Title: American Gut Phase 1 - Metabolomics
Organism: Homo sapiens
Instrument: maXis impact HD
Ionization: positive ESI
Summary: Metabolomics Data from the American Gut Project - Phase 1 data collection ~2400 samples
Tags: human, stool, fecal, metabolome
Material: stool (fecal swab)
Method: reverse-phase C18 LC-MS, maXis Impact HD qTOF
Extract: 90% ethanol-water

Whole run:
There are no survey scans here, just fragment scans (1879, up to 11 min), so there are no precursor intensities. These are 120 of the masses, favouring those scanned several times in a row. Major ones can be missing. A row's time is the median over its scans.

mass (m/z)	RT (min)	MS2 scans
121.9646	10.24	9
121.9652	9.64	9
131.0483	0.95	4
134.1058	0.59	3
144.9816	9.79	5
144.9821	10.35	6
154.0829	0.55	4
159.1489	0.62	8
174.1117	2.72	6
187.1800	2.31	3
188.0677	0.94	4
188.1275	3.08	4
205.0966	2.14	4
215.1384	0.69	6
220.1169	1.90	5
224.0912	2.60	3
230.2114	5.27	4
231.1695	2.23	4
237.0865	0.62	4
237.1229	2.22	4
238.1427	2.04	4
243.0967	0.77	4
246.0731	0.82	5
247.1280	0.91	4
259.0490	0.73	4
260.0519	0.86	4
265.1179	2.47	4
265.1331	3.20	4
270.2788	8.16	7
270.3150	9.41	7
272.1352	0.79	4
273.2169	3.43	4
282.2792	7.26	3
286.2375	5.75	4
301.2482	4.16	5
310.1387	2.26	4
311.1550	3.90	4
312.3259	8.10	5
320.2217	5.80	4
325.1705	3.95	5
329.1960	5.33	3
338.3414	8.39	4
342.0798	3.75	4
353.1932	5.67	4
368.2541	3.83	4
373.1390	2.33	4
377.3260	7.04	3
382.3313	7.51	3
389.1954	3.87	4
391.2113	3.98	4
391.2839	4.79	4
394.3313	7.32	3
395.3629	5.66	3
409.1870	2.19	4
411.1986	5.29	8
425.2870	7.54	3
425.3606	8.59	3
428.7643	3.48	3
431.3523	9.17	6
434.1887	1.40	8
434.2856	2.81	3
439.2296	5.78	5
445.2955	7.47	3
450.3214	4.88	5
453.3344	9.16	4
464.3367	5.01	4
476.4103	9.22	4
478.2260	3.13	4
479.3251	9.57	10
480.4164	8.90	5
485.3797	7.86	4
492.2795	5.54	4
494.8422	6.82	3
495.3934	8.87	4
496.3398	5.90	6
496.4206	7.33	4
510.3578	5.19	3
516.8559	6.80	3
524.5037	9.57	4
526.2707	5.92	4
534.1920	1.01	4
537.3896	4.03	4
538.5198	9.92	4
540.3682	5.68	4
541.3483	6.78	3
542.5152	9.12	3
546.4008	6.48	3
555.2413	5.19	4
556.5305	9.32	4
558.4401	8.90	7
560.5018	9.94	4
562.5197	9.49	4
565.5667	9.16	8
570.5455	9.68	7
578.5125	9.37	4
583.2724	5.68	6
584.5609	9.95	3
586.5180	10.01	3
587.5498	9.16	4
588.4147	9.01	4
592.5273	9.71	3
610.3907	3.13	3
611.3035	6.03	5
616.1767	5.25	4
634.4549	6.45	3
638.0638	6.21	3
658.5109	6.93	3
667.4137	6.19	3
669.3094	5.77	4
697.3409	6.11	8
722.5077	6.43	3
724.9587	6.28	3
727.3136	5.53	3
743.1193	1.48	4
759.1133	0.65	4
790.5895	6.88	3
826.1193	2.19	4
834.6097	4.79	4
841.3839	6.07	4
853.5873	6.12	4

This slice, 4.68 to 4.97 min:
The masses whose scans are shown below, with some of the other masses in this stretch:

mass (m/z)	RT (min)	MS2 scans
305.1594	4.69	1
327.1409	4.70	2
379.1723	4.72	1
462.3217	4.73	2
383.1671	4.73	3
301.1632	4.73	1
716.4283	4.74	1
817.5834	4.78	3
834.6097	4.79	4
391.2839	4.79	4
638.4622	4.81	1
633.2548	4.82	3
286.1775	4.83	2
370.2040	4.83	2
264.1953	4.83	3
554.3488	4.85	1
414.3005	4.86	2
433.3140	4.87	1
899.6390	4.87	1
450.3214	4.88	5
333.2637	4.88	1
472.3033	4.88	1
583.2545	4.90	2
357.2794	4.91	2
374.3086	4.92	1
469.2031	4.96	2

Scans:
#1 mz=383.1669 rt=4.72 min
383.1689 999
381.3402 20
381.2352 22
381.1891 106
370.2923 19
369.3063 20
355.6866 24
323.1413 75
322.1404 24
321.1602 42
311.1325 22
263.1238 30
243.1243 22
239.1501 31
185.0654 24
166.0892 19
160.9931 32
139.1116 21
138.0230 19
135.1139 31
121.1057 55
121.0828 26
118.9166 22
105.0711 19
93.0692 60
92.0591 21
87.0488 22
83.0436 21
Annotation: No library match. No formula scored well. Fragments with one fitting formula: 139.1116 C9H15O+, 93.0692 C7H9+.

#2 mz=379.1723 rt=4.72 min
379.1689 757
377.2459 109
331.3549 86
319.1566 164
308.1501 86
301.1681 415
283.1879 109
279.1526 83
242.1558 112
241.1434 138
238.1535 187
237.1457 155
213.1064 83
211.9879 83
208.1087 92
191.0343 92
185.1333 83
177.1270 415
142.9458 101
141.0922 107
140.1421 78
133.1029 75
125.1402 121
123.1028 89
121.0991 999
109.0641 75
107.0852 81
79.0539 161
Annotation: Best ion formula, uncertain: C21H25F2O4+. This scan alone may not settle the call.

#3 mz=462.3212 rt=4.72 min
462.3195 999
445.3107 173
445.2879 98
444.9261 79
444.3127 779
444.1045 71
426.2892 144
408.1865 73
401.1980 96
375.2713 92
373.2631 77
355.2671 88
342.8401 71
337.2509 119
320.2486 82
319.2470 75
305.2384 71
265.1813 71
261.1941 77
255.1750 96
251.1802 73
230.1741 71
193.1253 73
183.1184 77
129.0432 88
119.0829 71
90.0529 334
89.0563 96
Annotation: Best ion formula, uncertain: C27H44NO5+.

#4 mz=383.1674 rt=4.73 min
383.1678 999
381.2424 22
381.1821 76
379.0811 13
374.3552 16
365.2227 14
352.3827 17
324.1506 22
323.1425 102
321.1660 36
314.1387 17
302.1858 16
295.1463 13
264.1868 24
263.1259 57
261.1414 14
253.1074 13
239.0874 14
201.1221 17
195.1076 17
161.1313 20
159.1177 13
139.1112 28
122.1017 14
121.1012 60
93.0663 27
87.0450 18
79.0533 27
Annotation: Best ion formula, uncertain: C17H28NaO8+.

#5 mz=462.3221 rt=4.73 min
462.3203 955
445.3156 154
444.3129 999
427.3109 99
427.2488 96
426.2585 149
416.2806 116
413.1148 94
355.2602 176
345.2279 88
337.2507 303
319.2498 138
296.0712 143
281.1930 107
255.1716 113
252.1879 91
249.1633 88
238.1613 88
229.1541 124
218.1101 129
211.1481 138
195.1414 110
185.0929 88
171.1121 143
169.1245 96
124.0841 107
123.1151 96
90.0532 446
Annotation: Best ion formula, uncertain: C27H44NO5+.

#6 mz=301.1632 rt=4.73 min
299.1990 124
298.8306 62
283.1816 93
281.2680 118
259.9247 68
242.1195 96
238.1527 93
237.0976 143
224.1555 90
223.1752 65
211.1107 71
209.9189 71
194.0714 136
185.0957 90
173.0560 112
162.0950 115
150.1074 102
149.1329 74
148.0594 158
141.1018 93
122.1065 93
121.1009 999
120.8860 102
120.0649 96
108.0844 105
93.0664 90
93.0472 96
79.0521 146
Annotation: Ion formula C15H25O6+; adduct and structure open. This scan alone may not settle the call. Some main peaks are unassigned, so the spectrum may be mixed.

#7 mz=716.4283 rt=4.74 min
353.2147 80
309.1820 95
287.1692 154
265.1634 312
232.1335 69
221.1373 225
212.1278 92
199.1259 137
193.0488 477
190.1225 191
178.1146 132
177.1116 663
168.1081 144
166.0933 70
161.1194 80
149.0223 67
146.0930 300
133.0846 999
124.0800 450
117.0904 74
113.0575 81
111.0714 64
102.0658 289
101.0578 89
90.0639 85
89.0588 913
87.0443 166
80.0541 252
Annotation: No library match. No formula scored well. Fragments with one fitting formula: 89.0588 C4H9O2+, 87.0443 C4H7O2+. Possible markers: 89.0588 (polyethylene glycol unit).

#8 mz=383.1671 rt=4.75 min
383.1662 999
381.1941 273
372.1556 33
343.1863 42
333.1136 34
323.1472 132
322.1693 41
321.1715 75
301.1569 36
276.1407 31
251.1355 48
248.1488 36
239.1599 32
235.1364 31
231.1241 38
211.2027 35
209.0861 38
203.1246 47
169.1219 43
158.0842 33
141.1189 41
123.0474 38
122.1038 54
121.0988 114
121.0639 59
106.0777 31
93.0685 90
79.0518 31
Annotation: Best ion formula, uncertain: C17H28NaO8+. This scan alone may not settle the call.

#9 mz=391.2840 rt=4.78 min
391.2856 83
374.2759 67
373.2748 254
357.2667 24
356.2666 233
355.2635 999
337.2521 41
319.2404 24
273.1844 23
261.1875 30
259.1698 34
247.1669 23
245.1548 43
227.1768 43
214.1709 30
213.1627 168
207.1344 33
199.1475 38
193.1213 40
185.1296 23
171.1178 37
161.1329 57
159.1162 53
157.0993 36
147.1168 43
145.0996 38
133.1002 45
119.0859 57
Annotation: Ion formula C24H39O4+; adduct and structure open. This scan alone may not settle the call.

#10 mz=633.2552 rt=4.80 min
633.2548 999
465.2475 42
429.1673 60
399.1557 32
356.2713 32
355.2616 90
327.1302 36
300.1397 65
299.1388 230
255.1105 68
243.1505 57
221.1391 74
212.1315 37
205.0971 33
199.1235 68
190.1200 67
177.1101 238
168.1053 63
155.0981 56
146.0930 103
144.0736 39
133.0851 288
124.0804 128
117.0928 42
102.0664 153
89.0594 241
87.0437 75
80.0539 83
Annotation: Best ion formula, uncertain: C33H37N4O9+. The call may need more than this one scan. (p = 0.58).
Peak formulas, by exact mass:
  87.0437: C4H7O2+
  102.0664: C3H8N3O+
  205.0971: C11H13N2O2+
  255.1105: C15H15N2O2+
  299.1388: C17H19N2O3+
  399.1557: C26H23O4+
  429.1673: C27H25O5+
  465.2475: C26H33N4O4+ (C7H4O5 lost)
  633.2548: C33H37N4O9+ precursor

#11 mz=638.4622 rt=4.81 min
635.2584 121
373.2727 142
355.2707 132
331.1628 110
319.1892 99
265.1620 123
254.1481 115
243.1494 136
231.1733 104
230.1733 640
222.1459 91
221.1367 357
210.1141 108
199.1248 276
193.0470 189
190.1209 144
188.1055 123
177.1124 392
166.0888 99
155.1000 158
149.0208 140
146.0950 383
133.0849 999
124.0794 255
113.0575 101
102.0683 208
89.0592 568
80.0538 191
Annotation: Best ion formula, uncertain: C36H64NO8+. (p = 0.69).
Peak formulas, by exact mass:
  188.1055: C12H14NO+
  190.1209: C12H16NO+
  230.1733: C12H24NO3+
  231.1733: C16H23O+
  265.1620: C12H25O6+
  319.1892: C19H27O4+
  331.1628: C15H25NO7+•
  373.2727: C24H37O3+

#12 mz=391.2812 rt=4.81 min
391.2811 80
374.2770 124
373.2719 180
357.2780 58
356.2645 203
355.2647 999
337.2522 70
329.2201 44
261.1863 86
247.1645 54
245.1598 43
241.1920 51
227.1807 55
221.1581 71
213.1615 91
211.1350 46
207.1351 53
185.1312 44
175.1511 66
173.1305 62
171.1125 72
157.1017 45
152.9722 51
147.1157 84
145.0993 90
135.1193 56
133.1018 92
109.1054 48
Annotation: Best ion formula, uncertain: C24H39O4+. This scan alone may not settle the call.

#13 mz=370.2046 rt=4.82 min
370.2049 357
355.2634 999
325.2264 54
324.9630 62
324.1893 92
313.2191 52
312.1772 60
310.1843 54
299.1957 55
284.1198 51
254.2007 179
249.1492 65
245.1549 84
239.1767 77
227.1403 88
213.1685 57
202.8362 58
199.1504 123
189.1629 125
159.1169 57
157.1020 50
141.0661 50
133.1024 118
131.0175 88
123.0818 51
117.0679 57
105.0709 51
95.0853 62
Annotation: Best ion formula, uncertain: C19H32NO4S+. This scan alone may not settle the call. Some main peaks are unassigned, so the spectrum may be mixed.

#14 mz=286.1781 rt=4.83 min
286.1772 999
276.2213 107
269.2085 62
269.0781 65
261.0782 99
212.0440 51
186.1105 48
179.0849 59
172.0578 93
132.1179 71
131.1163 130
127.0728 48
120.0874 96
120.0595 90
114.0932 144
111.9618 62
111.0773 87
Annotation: Best ion formula, uncertain: C18H24NO2+. This scan alone may not settle the call.

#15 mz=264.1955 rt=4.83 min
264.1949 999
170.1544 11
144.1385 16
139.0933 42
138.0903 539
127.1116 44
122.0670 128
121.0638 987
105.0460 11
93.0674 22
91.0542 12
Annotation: Level 2: C16H25NO2 | [M+H]+ | CCCCCCCC(=O)NCCc1ccc(O)cc1.
Peak formulas, by exact mass:
  91.0542: C7H7+ benzyl/tropylium
  121.0638: C8H9O+ (C8H17NO lost)
  127.1116: C8H15O+ (C8H11NO lost)
  138.0903: C8H12NO+ (C8H14O lost)
  264.1949: C16H26NO2+ precursor

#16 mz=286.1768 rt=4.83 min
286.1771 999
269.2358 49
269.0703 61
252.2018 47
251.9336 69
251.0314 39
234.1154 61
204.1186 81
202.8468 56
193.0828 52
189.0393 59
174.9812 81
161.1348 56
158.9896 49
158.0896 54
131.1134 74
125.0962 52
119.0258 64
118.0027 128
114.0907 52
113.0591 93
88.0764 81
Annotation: Comes out with scan 15, and together they fit one molecule, C16H25NO2, as [M+H]+ there and [M+Na]+ here. So this ion is probably C16H25NNaO2+.

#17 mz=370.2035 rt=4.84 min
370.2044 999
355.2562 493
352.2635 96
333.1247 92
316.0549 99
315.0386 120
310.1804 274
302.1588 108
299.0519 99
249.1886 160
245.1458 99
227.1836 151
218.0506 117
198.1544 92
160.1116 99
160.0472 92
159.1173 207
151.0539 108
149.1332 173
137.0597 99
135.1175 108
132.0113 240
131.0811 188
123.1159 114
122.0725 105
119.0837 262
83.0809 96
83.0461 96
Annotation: Best ion formula, uncertain: C19H32NO4S+. This scan alone may not settle the call.

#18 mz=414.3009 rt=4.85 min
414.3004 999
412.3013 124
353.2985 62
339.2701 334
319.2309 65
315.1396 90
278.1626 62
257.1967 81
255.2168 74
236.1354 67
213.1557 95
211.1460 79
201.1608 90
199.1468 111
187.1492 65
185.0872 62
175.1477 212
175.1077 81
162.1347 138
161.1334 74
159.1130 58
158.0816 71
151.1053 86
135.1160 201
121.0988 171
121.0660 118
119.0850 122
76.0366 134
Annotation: Ion formula C26H40NO3+; adduct and structure open. May be an in-source fragment.

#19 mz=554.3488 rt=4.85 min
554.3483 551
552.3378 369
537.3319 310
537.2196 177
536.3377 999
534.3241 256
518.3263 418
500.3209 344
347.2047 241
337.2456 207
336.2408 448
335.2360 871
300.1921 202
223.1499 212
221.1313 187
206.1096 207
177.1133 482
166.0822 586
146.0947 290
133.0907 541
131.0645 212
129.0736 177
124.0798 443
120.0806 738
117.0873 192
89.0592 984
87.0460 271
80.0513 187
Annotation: Ion formula C33H48NO6+; adduct and structure open. This scan alone may not settle the call.

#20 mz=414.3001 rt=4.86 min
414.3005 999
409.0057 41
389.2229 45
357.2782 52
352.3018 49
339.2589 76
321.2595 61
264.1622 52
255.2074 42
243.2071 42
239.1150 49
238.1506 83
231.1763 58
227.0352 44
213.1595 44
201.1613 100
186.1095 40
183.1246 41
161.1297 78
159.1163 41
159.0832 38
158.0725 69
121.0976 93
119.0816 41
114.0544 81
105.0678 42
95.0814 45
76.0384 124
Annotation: Ion formula C26H40NO3+; adduct and structure open. This scan alone may not settle the call.

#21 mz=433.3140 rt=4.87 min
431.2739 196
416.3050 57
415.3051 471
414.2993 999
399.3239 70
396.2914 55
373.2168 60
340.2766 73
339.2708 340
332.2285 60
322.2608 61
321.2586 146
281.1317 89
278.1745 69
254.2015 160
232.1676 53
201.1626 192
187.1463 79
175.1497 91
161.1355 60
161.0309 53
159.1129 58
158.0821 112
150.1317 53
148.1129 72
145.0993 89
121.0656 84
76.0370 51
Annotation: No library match. No formula scored well.

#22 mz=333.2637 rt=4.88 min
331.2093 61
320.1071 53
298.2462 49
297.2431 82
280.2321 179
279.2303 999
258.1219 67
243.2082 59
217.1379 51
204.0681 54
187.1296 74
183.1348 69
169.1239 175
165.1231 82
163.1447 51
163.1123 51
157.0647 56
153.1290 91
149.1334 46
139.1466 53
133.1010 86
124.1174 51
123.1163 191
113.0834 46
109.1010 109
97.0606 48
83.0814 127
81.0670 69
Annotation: Best ion formula, uncertain: C18H37O5+. (p = 0.60).
Peak formulas, by exact mass:
  109.1010: C8H13+
  123.1163: C9H15+
  133.1010: C10H13+
  139.1466: C10H19+ (C8H18O5 lost)
  243.2082: C18H27+
  279.2303: C18H31O2+ (3 H2O lost)
Structure candidates for C18H36O5 [M+H]+, most likely first:
  Isophloionolic acid, O=C(O)CCCCCCCC(O)C(O)CCCCCCCCO, p=7%
  9,10,12-trihydroxyoctadecanoic acid, CCCCCCC(O)CC(O)C(O)CCCCCCCC(=O)O, p=7%
  9,10,13-trihydroxystearic acid, CCCCCC(O)CCC(O)C(O)CCCCCCCC(=O)O, p=4%
  none of these, p=82%

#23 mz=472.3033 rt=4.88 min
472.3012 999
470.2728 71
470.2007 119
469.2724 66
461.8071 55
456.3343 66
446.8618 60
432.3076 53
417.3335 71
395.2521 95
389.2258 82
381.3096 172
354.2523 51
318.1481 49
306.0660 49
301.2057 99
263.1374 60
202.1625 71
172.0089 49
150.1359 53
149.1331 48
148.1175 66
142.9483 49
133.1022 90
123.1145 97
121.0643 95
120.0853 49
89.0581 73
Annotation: Best ion formula, uncertain: C26H43NNaO5+. This scan alone may not settle the call.

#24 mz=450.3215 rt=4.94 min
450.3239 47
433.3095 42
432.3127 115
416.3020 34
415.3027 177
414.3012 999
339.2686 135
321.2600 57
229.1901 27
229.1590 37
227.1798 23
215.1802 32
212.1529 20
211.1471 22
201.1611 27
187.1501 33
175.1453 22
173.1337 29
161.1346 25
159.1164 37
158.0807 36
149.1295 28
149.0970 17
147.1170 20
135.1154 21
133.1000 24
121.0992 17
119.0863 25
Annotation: Ion formula C26H44NO5+; adduct and structure open. This scan alone may not settle the call.

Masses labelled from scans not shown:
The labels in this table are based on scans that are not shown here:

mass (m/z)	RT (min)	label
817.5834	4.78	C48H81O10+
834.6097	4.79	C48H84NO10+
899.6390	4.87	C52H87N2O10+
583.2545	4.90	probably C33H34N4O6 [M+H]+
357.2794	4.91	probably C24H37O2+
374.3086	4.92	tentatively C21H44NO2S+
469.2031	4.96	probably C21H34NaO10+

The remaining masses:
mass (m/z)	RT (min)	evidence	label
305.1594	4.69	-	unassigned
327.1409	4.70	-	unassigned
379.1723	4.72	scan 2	tentatively C21H25F2O4+
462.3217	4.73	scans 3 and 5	tentatively C27H44NO5+
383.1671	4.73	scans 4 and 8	tentatively C17H28NaO8+
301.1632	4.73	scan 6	probably C15H25O6+ (the spectrum may be mixed)
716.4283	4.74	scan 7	unassigned
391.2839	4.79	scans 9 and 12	probably C24H39O4+
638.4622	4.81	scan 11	tentatively C36H64NO8+
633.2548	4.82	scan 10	tentatively C33H37N4O9+
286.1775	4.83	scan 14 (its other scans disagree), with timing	tentatively C18H24NO2+, though it may just be [M+Na]+ of the molecule that gives 264.1953 (putatively CCCCCCCC(=O)NCCc1ccc(O)cc1)
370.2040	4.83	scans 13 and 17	tentatively C19H32NO4S+ (the spectrum may be mixed)
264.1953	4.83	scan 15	putatively CCCCCCCC(=O)NCCc1ccc(O)cc1, C16H25NO2 [M+H]+
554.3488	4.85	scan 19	probably C33H48NO6+
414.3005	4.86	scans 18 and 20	probably C26H40NO3+
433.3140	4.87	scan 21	unassigned
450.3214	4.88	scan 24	probably C26H44NO5+
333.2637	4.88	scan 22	tentatively C18H37O5+
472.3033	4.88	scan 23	tentatively C26H43NNaO5+